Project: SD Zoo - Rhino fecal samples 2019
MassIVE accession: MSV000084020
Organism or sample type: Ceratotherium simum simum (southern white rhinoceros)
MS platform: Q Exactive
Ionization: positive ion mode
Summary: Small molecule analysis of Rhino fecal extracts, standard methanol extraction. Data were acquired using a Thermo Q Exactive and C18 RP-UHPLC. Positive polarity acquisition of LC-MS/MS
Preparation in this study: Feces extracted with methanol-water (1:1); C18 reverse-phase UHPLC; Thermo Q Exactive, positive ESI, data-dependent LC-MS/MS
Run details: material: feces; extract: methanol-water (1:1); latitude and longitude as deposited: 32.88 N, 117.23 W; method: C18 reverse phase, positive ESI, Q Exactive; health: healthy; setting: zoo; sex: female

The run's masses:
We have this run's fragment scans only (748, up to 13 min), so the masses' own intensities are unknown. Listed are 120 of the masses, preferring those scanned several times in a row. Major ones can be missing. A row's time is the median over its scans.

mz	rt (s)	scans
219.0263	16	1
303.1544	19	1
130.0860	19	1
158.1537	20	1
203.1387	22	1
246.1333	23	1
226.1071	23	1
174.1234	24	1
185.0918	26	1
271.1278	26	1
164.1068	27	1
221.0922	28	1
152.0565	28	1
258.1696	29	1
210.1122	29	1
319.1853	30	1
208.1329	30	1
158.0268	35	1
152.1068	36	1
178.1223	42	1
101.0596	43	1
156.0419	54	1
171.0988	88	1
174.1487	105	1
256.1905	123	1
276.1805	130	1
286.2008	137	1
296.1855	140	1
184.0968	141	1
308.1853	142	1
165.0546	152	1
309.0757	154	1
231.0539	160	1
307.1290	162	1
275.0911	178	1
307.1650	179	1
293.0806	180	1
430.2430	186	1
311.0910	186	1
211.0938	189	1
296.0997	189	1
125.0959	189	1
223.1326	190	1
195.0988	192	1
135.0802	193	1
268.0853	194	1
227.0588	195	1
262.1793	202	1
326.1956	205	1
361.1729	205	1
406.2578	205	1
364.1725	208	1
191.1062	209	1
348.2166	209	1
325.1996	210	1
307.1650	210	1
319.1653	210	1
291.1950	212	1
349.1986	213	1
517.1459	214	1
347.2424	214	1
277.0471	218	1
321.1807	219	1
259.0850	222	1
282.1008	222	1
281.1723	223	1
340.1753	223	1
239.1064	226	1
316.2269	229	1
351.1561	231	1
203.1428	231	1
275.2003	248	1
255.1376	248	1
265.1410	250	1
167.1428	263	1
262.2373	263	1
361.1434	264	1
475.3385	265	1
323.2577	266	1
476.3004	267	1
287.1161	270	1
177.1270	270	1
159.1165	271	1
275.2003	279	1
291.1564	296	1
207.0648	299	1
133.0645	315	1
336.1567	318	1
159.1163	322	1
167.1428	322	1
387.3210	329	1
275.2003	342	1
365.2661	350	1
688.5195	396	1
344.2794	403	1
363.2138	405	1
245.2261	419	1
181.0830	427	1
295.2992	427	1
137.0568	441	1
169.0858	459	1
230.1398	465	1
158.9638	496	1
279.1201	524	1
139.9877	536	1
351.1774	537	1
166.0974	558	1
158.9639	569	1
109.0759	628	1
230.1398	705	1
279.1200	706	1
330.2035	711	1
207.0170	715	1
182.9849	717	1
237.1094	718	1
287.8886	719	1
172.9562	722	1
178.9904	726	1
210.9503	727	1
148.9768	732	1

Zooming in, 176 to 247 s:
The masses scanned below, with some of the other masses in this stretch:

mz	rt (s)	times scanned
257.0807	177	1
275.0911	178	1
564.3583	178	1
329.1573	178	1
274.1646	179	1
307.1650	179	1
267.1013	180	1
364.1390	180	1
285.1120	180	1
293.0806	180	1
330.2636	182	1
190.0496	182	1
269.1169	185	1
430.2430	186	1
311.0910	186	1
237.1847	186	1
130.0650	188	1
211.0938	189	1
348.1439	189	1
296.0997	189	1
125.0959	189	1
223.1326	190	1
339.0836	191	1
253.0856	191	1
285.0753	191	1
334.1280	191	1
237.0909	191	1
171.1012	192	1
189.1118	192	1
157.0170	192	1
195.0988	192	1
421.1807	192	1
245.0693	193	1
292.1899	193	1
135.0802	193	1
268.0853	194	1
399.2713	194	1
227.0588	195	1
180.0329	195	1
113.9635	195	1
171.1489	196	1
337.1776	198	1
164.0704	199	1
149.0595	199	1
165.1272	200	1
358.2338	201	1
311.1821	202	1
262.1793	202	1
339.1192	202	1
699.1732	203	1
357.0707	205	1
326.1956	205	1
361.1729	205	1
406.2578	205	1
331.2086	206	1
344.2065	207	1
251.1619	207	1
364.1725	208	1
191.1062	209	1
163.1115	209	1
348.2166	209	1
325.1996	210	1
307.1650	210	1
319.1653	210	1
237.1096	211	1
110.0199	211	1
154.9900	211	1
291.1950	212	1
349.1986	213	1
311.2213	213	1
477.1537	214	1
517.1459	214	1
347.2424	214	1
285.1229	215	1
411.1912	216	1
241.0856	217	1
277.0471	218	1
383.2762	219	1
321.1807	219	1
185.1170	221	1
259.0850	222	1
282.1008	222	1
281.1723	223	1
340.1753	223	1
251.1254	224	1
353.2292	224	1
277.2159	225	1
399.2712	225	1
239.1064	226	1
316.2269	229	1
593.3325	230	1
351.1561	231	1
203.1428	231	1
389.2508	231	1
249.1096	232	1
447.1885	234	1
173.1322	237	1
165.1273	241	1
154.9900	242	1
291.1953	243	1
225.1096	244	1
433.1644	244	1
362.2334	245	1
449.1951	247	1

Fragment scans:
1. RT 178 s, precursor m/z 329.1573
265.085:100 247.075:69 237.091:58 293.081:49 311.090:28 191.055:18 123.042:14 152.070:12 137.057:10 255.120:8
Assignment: By mass alone: 152.070 C8H10NO2+. No formula scored well. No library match.

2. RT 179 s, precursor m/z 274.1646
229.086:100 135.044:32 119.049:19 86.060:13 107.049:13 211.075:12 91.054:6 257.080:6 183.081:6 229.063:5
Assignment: By mass alone: 86.060 C4H8NO+. No formula scored well. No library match.

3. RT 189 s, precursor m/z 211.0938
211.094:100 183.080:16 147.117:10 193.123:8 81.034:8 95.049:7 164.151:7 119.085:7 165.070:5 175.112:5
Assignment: The ion is C9H16NaO4+. A better scan would help confirm this.

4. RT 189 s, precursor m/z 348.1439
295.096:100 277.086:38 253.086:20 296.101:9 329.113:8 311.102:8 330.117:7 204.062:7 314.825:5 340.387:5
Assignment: Likely formula C18H18O6 ([M+NH4]+, ion C18H22NO6+). (p = 0.84).
Chance of each structure for C18H18O6 [M+NH4]+:
O=C(O)CCc1ccc(O)c(-c2cc(CCC(=O)O)ccc2O)c1 (0.12)
not listed (0.88)
Annotated peaks:
295.096 C18H15O4+
277.086 C18H13O3+
253.086 C16H13O3+

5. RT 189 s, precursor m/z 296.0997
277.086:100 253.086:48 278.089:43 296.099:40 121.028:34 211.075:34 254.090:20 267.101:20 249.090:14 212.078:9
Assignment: Ion formula probably C18H15O4+. What was isolated is the M+1 isotope of that ion. (p = 0.84)

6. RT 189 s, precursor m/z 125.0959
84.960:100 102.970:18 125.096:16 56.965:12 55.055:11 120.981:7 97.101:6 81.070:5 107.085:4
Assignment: Likely formula C8H12O ([M+H]+, ion C8H13O+). Much of the strong signal is not assigned to this ion.

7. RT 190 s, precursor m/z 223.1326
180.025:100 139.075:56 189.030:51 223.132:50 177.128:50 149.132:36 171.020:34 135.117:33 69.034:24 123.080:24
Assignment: The ion is C13H19O3+. (p = 1.00).
Annotated peaks:
223.132 C13H19O3+ (precursor)
177.128 C12H17O+
149.132 C11H17+
139.075 C8H11O2+
135.117 C10H15+
123.080 C8H11O+
69.034 C4H5O+

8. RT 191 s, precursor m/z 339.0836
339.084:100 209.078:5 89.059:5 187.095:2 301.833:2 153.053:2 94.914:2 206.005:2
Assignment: Ion formula probably C17H16NaO6+. A better scan would help confirm this.

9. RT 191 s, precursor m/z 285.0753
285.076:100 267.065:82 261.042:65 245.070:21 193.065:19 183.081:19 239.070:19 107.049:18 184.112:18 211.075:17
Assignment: The ion is C16H13O5+. A better scan would help confirm this. (p = 0.98).
Chance of each structure for C16H12O5 [M+H]+:
brazilein, O=C1C=C2CC3(O)COc4cc(O)ccc4C3=C2C=C1O (0.14)
not listed (0.86)
Annotated peaks:
285.076 C16H13O5+ (precursor)
267.065 C16H11O4+
239.070 C15H11O3+
211.075 C14H11O2+
193.065 C14H9O+
183.081 C13H11O+
107.049 C7H7O+

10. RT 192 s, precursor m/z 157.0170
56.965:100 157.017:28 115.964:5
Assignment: Likely inorganic or metal-containing ion. (p = 0.80)

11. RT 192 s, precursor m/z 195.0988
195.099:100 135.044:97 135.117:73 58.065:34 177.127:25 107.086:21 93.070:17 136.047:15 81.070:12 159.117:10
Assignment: Ion formula probably C9H16NaO3+. This spectrum alone may not be enough to confirm it.

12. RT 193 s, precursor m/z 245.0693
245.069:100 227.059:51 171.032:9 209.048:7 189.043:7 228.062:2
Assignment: Likely metal adduct ion. (p = 0.92)

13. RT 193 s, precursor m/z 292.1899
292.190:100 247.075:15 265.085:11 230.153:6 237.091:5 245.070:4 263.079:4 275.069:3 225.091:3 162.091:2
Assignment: No formula scored well. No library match.

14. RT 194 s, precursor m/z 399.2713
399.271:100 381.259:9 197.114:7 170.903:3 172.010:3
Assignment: The ion is C20H40NaO6+.

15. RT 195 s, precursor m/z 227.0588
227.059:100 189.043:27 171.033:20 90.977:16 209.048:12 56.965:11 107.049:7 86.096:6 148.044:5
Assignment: Likely metal adduct ion. A better scan would help confirm this. (p = 0.95)

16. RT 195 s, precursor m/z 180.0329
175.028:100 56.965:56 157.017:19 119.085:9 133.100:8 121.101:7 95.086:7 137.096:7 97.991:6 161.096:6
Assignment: Likely calcium adduct ion: CaC7H10NO2+. (p = 0.60)

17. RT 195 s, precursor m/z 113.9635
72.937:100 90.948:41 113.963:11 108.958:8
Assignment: Likely iron adduct ion: FeC2H4NO+. (p = 0.97)

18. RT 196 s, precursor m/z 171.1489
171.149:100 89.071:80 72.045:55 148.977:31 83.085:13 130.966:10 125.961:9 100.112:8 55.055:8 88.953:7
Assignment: Likely formula C9H18N2O ([M+H]+, ion C9H19N2O+). (p = 0.87).
Chance of each structure for C9H18N2O [M+H]+:
3-Cyclohexyl-1,1-dimethylurea, CN(C)C(=O)NC1CCCCC1 (0.49)
not listed (0.51)
Annotated peaks:
171.149 C9H19N2O+ (precursor)
100.112 C6H14N+
89.071 C3H9N2O+
83.085 C6H11+
72.045 C3H6NO+
55.055 C4H7+

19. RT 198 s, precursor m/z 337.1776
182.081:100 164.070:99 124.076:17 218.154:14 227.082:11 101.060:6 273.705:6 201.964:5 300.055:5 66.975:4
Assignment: By mass alone: 124.076 C7H10NO+, 101.060 C5H9O2+. No formula scored well. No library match.

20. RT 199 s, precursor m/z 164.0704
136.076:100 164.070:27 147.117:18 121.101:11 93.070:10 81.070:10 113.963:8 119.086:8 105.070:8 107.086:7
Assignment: Ion formula probably C9H10NO2+. (p = 0.74).
Annotated peaks:
164.070 C9H10NO2+ (precursor)
136.076 C8H10NO+
105.070 C8H9+
93.070 C7H9+
81.070 C6H9+

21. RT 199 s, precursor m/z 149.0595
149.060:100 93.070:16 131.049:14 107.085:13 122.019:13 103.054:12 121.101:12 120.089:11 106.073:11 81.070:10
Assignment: The ion is C9H9O2+.

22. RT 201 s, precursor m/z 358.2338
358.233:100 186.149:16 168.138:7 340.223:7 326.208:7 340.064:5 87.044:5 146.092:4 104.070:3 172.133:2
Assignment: Ion formula probably C17H32N3O5+. A better scan would help confirm this. (p = 0.79).
Annotated peaks:
358.233 C17H32N3O5+ (precursor)
340.223 C17H30N3O4+
326.208 C16H28N3O4+
186.149 C10H20NO2+
172.133 C9H18NO2+
168.138 C10H18NO+
146.092 C5H12N3O2+
104.070 C4H10NO2+
87.044 C4H7O2+

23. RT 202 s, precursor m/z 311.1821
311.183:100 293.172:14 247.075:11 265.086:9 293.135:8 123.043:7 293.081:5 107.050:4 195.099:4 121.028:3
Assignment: Precursor loses H2O to 293.172. No formula scored well. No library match.

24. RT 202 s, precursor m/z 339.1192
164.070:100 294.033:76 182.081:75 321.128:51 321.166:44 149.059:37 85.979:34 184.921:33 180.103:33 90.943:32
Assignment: Ion formula probably C18H20NaO5+. A better scan would help confirm this.

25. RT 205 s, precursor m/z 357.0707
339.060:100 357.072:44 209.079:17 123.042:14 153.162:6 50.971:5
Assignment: Precursor loses H2O to 339.060. Formula candidates: C14H19ClNaO7+ 0.78. Top candidate: [M+Na]+ of C14H19ClO7. Assuming C14H19ClNaO7+: assigned ions: 339.060 C14H17ClNaO6+, 209.079 C9H14NaO4+, 123.042 C5H8NaO2+. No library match.

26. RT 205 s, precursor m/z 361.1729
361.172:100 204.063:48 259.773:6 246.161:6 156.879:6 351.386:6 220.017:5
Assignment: Ion formula probably C17H26N2NaO5+. A better scan would help confirm this. (p = 0.87).
Annotated peaks:
361.172 C17H26N2NaO5+ (precursor)
246.161 C16H22O2+•
204.063 C9H11NNaO3+

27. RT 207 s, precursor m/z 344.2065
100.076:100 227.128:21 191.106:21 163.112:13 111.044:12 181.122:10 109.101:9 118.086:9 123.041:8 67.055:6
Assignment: Likely formula C17H29NO6 ([M+H]+, ion C17H30NO6+). (p = 0.72).
Annotated peaks:
227.128 C12H19O4+
181.122 C11H17O2+
163.112 C11H15O+
118.086 C5H12NO2+
111.044 C6H7O2+
109.101 C8H13+
100.076 C5H10NO+
67.055 C5H7+

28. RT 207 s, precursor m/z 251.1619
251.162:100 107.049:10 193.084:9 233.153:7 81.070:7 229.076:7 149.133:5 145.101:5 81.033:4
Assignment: Ion formula probably C13H24NaO3+. A better scan would help confirm this. (p = 0.90).
Chance of each structure for C13H24O3 [M+Na]+:
menthyl lactate, CC1CCC(C(C)C)C(OC(=O)C(C)O)C1 (0.26)
CC1CCC(C(C)C)C2(C1)OCC(CO)O2 (0.06)
3-[(2E)-3,7-dimethylocta-2,6-dienoxy]propane-1,2-diol, CC(C)=CCCC(C)=CCOCC(O)CO (0.04)
not listed (0.64)
Annotated peaks:
251.162 C13H24NaO3+ (precursor)
193.084 C9H14NaO3+
149.133 C11H17+
145.101 C11H13+
107.049 C7H7O+
81.070 C6H9+
81.033 C5H5O+

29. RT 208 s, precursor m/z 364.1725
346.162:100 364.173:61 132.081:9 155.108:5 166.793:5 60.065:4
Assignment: Ion formula probably C17H27NNaO6+. (p = 0.83).
Annotated peaks:
364.173 C17H27NNaO6+ (precursor)
346.162 C17H25NNaO5+
132.081 C9H10N+

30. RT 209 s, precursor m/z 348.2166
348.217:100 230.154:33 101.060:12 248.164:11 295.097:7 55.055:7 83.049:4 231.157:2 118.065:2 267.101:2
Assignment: Ion formula probably C20H30NO4+. (p = 0.89).
Chance of each structure for C20H30NO4 [M]+:
O=C(O)CCCCCCCC=Cc1cccc[n+]1CCCCC(=O)O (in silico) (0.13)
O=C(O)CCCCCCCC=Cc1ccc[n+](CCCCC(=O)O)c1 (in silico) (0.04)
not listed (0.83)
Annotated peaks:
348.217 C20H30NO4+ (precursor)
248.164 C15H22NO2+
230.154 C15H20NO+
118.065 C8H8N+
101.060 C5H9O2+
83.049 C5H7O+
55.055 C4H7+

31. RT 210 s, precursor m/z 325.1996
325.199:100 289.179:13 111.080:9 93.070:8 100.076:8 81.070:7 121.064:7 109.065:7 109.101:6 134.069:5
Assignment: Ion formula probably C18H29O5+. A better scan would help confirm this. (p = 0.82).
Annotated peaks:
325.199 C18H29O5+ (precursor)
289.179 C18H25O3+
121.064 C8H9O+
111.080 C7H11O+
109.101 C8H13+
109.065 C7H9O+
93.070 C7H9+
81.070 C6H9+

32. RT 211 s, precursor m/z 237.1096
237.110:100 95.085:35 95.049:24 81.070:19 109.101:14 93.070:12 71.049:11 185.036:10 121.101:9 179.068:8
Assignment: Ion formula probably C11H18NaO4+. This spectrum alone may not be enough to confirm it. (p = 0.67).
Annotated peaks:
237.110 C11H18NaO4+ (precursor)
179.068 C8H12NaO3+
121.101 C9H13+
109.101 C8H13+
95.085 C7H11+
95.049 C6H7O+
93.070 C7H9+
81.070 C6H9+
71.049 C4H7O+

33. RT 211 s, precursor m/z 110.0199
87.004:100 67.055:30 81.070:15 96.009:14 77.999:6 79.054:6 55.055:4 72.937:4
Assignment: Likely inorganic or metal-containing ion. A better scan would help confirm this. (p = 0.90)

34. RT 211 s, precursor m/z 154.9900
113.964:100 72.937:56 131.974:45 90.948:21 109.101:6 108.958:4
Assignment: Likely inorganic or metal-containing ion. (p = 0.80)

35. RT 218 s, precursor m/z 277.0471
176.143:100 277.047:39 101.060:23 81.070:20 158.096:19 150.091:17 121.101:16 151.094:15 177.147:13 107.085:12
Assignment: By mass alone: 121.101 C9H13+, 107.085 C8H11+, 101.060 C5H9O2+, 81.070 C6H9+. No formula scored well. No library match.

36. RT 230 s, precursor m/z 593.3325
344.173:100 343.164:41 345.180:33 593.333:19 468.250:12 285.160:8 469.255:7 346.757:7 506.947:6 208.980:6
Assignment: Likely formula C33H44N4O6 ([M+H]+, ion C33H45N4O6+). (p = 0.72).
Chance of each structure for C33H44N4O6 [M+H]+:
CCC1=C(C)C(Cc2[nH]c(C=C3N=C(CC4NC(=O)C(C)C4CC)C(C)=C3CCC(=O)O)c(CCC(=O)O)c2C)NC1=O (in silico) (0.16)
not listed (0.84)
Annotated peaks:
593.333 C33H45N4O6+ (precursor)
345.180 C19H25N2O4+
344.173 C19H24N2O4+•
343.164 C19H23N2O4+
285.160 C17H21N2O2+

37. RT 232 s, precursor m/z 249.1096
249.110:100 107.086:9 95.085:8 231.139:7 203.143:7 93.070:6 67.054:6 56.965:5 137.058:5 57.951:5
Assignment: Ion formula probably C12H18NaO4+. A better scan would help confirm this. (p = 0.85).
Chance of each structure for C12H18O4 [M+Na]+:
CC(=O)OC1CCC2C(OC(C)=O)CCC12 (0.22)
(6-acetyloxy-2-bicyclo[2.2.1]heptanyl)methyl acetate, CC(=O)OCC1CC2CC(OC(C)=O)C1C2 (0.10)
dimethyl bicyclo[2.2.2]octane-1,4-dicarboxylate, COC(=O)C12CCC(C(=O)OC)(CC1)CC2 (0.03)
not listed (0.65)
Annotated peaks:
249.110 C12H18NaO4+ (precursor)
137.058 C6H10NaO2+
107.086 C8H11+
95.085 C7H11+
93.070 C7H9+
67.054 C5H7+

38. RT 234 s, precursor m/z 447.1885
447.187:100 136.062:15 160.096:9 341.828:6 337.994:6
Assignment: Ion formula probably C24H28N2NaO5+. A better scan would help confirm this. (p = 0.81).
Annotated peaks:
447.187 C24H28N2NaO5+ (precursor)
160.096 C7H14NO3+

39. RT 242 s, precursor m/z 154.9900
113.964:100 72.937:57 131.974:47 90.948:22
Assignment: Likely inorganic or metal-containing ion. (p = 0.80)

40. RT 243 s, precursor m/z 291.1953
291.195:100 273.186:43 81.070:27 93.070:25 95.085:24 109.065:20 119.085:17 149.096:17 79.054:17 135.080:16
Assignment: The ion is C18H27O3+. (p = 1.00).
Annotated peaks:
291.195 C18H27O3+ (precursor)
149.096 C10H13O+
135.080 C9H11O+
119.085 C9H11+
109.065 C7H9O+
95.085 C7H11+
93.070 C7H9+
81.070 C6H9+
79.054 C6H7+

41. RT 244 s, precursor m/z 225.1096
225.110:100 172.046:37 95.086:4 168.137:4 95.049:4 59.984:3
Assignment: Ion formula probably C10H18NaO4+. This ion alone may not settle the call.

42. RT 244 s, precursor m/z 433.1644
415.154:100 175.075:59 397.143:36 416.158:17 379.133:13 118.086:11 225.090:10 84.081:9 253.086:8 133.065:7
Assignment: Precursor loses H2O to 415.154, 2 H2O to 397.143, 3 H2O to 379.133. By mass alone: 118.086 C5H12NO2+, 84.081 C5H10N+. No formula scored well. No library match.

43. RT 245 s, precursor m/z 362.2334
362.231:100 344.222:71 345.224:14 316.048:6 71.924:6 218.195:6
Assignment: The ion is C21H32NO4+. A better scan would help confirm this. (p = 0.95).
Chance of each structure for C21H31NO4 [M+H]+:
CC(=NO)C1CCC2C3=CC(=O)C4CC(O)C(O)CC4(C)C3CCC21C (0.11)
CC(=O)C1CCC2C3=CC(=NO)C4CC(O)C(O)CC4(C)C3CCC12C (0.03)
CN1C(=O)C=CC2(C)C3CCC4(C)C(O)C(CC(=O)O)CC4C3CCC12 (0.03)
CJ-17, CC1CCC2C(C=CC(C)C2(C)C(O)=C2C(=O)C(C(C)O)N(C)C2=O)C1 (0.03)
not listed (0.80)
Annotated peaks:
362.231 C21H32NO4+ (precursor)
344.222 C21H30NO3+

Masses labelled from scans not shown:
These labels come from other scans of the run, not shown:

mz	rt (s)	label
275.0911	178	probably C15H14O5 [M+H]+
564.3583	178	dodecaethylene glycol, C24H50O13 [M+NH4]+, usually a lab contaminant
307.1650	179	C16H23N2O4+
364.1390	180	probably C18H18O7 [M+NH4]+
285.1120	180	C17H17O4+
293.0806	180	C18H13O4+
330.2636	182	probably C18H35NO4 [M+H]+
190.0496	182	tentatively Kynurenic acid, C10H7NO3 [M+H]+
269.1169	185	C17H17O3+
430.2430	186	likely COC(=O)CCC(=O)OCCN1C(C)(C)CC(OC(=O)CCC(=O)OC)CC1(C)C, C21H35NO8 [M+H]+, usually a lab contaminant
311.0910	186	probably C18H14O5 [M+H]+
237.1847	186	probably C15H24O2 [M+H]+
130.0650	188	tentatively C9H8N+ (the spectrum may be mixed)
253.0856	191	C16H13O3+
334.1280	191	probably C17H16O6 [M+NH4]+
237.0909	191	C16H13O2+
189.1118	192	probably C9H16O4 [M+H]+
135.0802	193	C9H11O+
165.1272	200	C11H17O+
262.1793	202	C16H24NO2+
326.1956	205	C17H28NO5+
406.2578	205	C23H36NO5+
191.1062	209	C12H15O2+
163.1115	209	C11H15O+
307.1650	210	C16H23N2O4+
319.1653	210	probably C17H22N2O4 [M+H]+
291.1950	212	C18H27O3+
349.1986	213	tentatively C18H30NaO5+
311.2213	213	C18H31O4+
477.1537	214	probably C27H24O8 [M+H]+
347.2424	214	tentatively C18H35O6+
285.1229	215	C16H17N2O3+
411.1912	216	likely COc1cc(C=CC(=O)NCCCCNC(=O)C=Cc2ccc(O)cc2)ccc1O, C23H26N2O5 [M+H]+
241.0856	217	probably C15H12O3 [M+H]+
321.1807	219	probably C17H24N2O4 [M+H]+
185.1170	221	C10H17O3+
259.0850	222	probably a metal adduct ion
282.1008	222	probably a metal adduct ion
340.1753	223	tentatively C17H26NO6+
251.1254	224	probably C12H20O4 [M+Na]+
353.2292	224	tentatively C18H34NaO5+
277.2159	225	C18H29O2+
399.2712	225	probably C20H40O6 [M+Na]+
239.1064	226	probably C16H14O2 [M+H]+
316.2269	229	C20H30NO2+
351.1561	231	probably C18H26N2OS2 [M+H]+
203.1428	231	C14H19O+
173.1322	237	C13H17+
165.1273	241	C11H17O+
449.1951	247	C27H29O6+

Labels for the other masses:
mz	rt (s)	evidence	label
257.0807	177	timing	probably [M+H-H2O]+ of the molecule that gives 275.0911 (C15H14O5)
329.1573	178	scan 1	unlabelled
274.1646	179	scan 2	unlabelled
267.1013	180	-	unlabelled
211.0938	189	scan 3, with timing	probably [M+Na]+ of the molecule that gives 189.1118 (C9H16O4)
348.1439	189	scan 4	probably C18H18O6 [M+NH4]+
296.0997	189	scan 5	perhaps an isotope peak of C18H15O4+
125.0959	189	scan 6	probably C8H12O [M+H]+ (the spectrum may be mixed)
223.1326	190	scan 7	C13H19O3+
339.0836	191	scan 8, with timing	probably [M+Na]+ of the molecule that gives 334.1280 (C17H16O6)
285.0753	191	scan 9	probably C16H13O5+
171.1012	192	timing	probably [M+H-H2O]+ of the molecule that gives 189.1118 (C9H16O4)
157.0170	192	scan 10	probably an inorganic or metal-containing ion
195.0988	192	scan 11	tentatively C9H16NaO3+
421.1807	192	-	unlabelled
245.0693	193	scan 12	probably a metal adduct ion
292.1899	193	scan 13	unlabelled
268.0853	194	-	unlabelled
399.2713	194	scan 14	probably C20H40NaO6+
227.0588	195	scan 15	probably a metal adduct ion
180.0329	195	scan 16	probably a calcium adduct ion
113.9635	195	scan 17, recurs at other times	probably an iron adduct ion (perhaps background, or a peak's tail)
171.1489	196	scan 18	probably C9H18N2O [M+H]+
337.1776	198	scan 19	unlabelled
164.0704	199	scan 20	tentatively C9H10NO2+
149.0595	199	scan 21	probably C9H9O2+
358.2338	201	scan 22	tentatively C17H32N3O5+
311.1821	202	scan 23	unlabelled
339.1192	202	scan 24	tentatively C18H20NaO5+
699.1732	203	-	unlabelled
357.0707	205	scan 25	unlabelled
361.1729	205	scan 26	tentatively C17H26N2NaO5+
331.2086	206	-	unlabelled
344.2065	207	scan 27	probably C17H29NO6 [M+H]+
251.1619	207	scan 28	tentatively C13H24NaO3+
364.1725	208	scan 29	tentatively C17H27NNaO6+
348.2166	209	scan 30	tentatively C20H30NO4+
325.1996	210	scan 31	tentatively C18H29O5+
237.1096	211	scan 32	tentatively C11H18NaO4+
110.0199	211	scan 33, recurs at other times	probably an inorganic or metal-containing ion (perhaps background, or a peak's tail)
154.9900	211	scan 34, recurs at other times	probably an inorganic or metal-containing ion (perhaps background, or a peak's tail)
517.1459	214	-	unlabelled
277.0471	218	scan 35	unlabelled
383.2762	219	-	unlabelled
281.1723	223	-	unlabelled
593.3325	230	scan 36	probably C33H44N4O6 [M+H]+
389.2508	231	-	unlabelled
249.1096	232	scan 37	tentatively C12H18NaO4+
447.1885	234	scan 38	tentatively C24H28N2NaO5+
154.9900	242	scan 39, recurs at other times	probably an inorganic or metal-containing ion (perhaps background, or a peak's tail)
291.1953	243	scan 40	C18H27O3+
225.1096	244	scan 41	tentatively C10H18NaO4+
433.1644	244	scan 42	unlabelled
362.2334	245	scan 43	probably C21H32NO4+

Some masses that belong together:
- At 178 s, 2 masses probably come from one molecule, C15H14O5: 275.0911 [M+H]+ and 257.0807 [M+H-H2O]+.
- At 191 s, 2 masses probably come from one molecule, C17H16O6: 334.1280 [M+NH4]+ and 339.0836 [M+Na]+.
- At 192 s, 3 masses probably come from one molecule, C9H16O4: 189.1118 [M+H]+, 211.0938 [M+Na]+ and 171.1012 [M+H-H2O]+.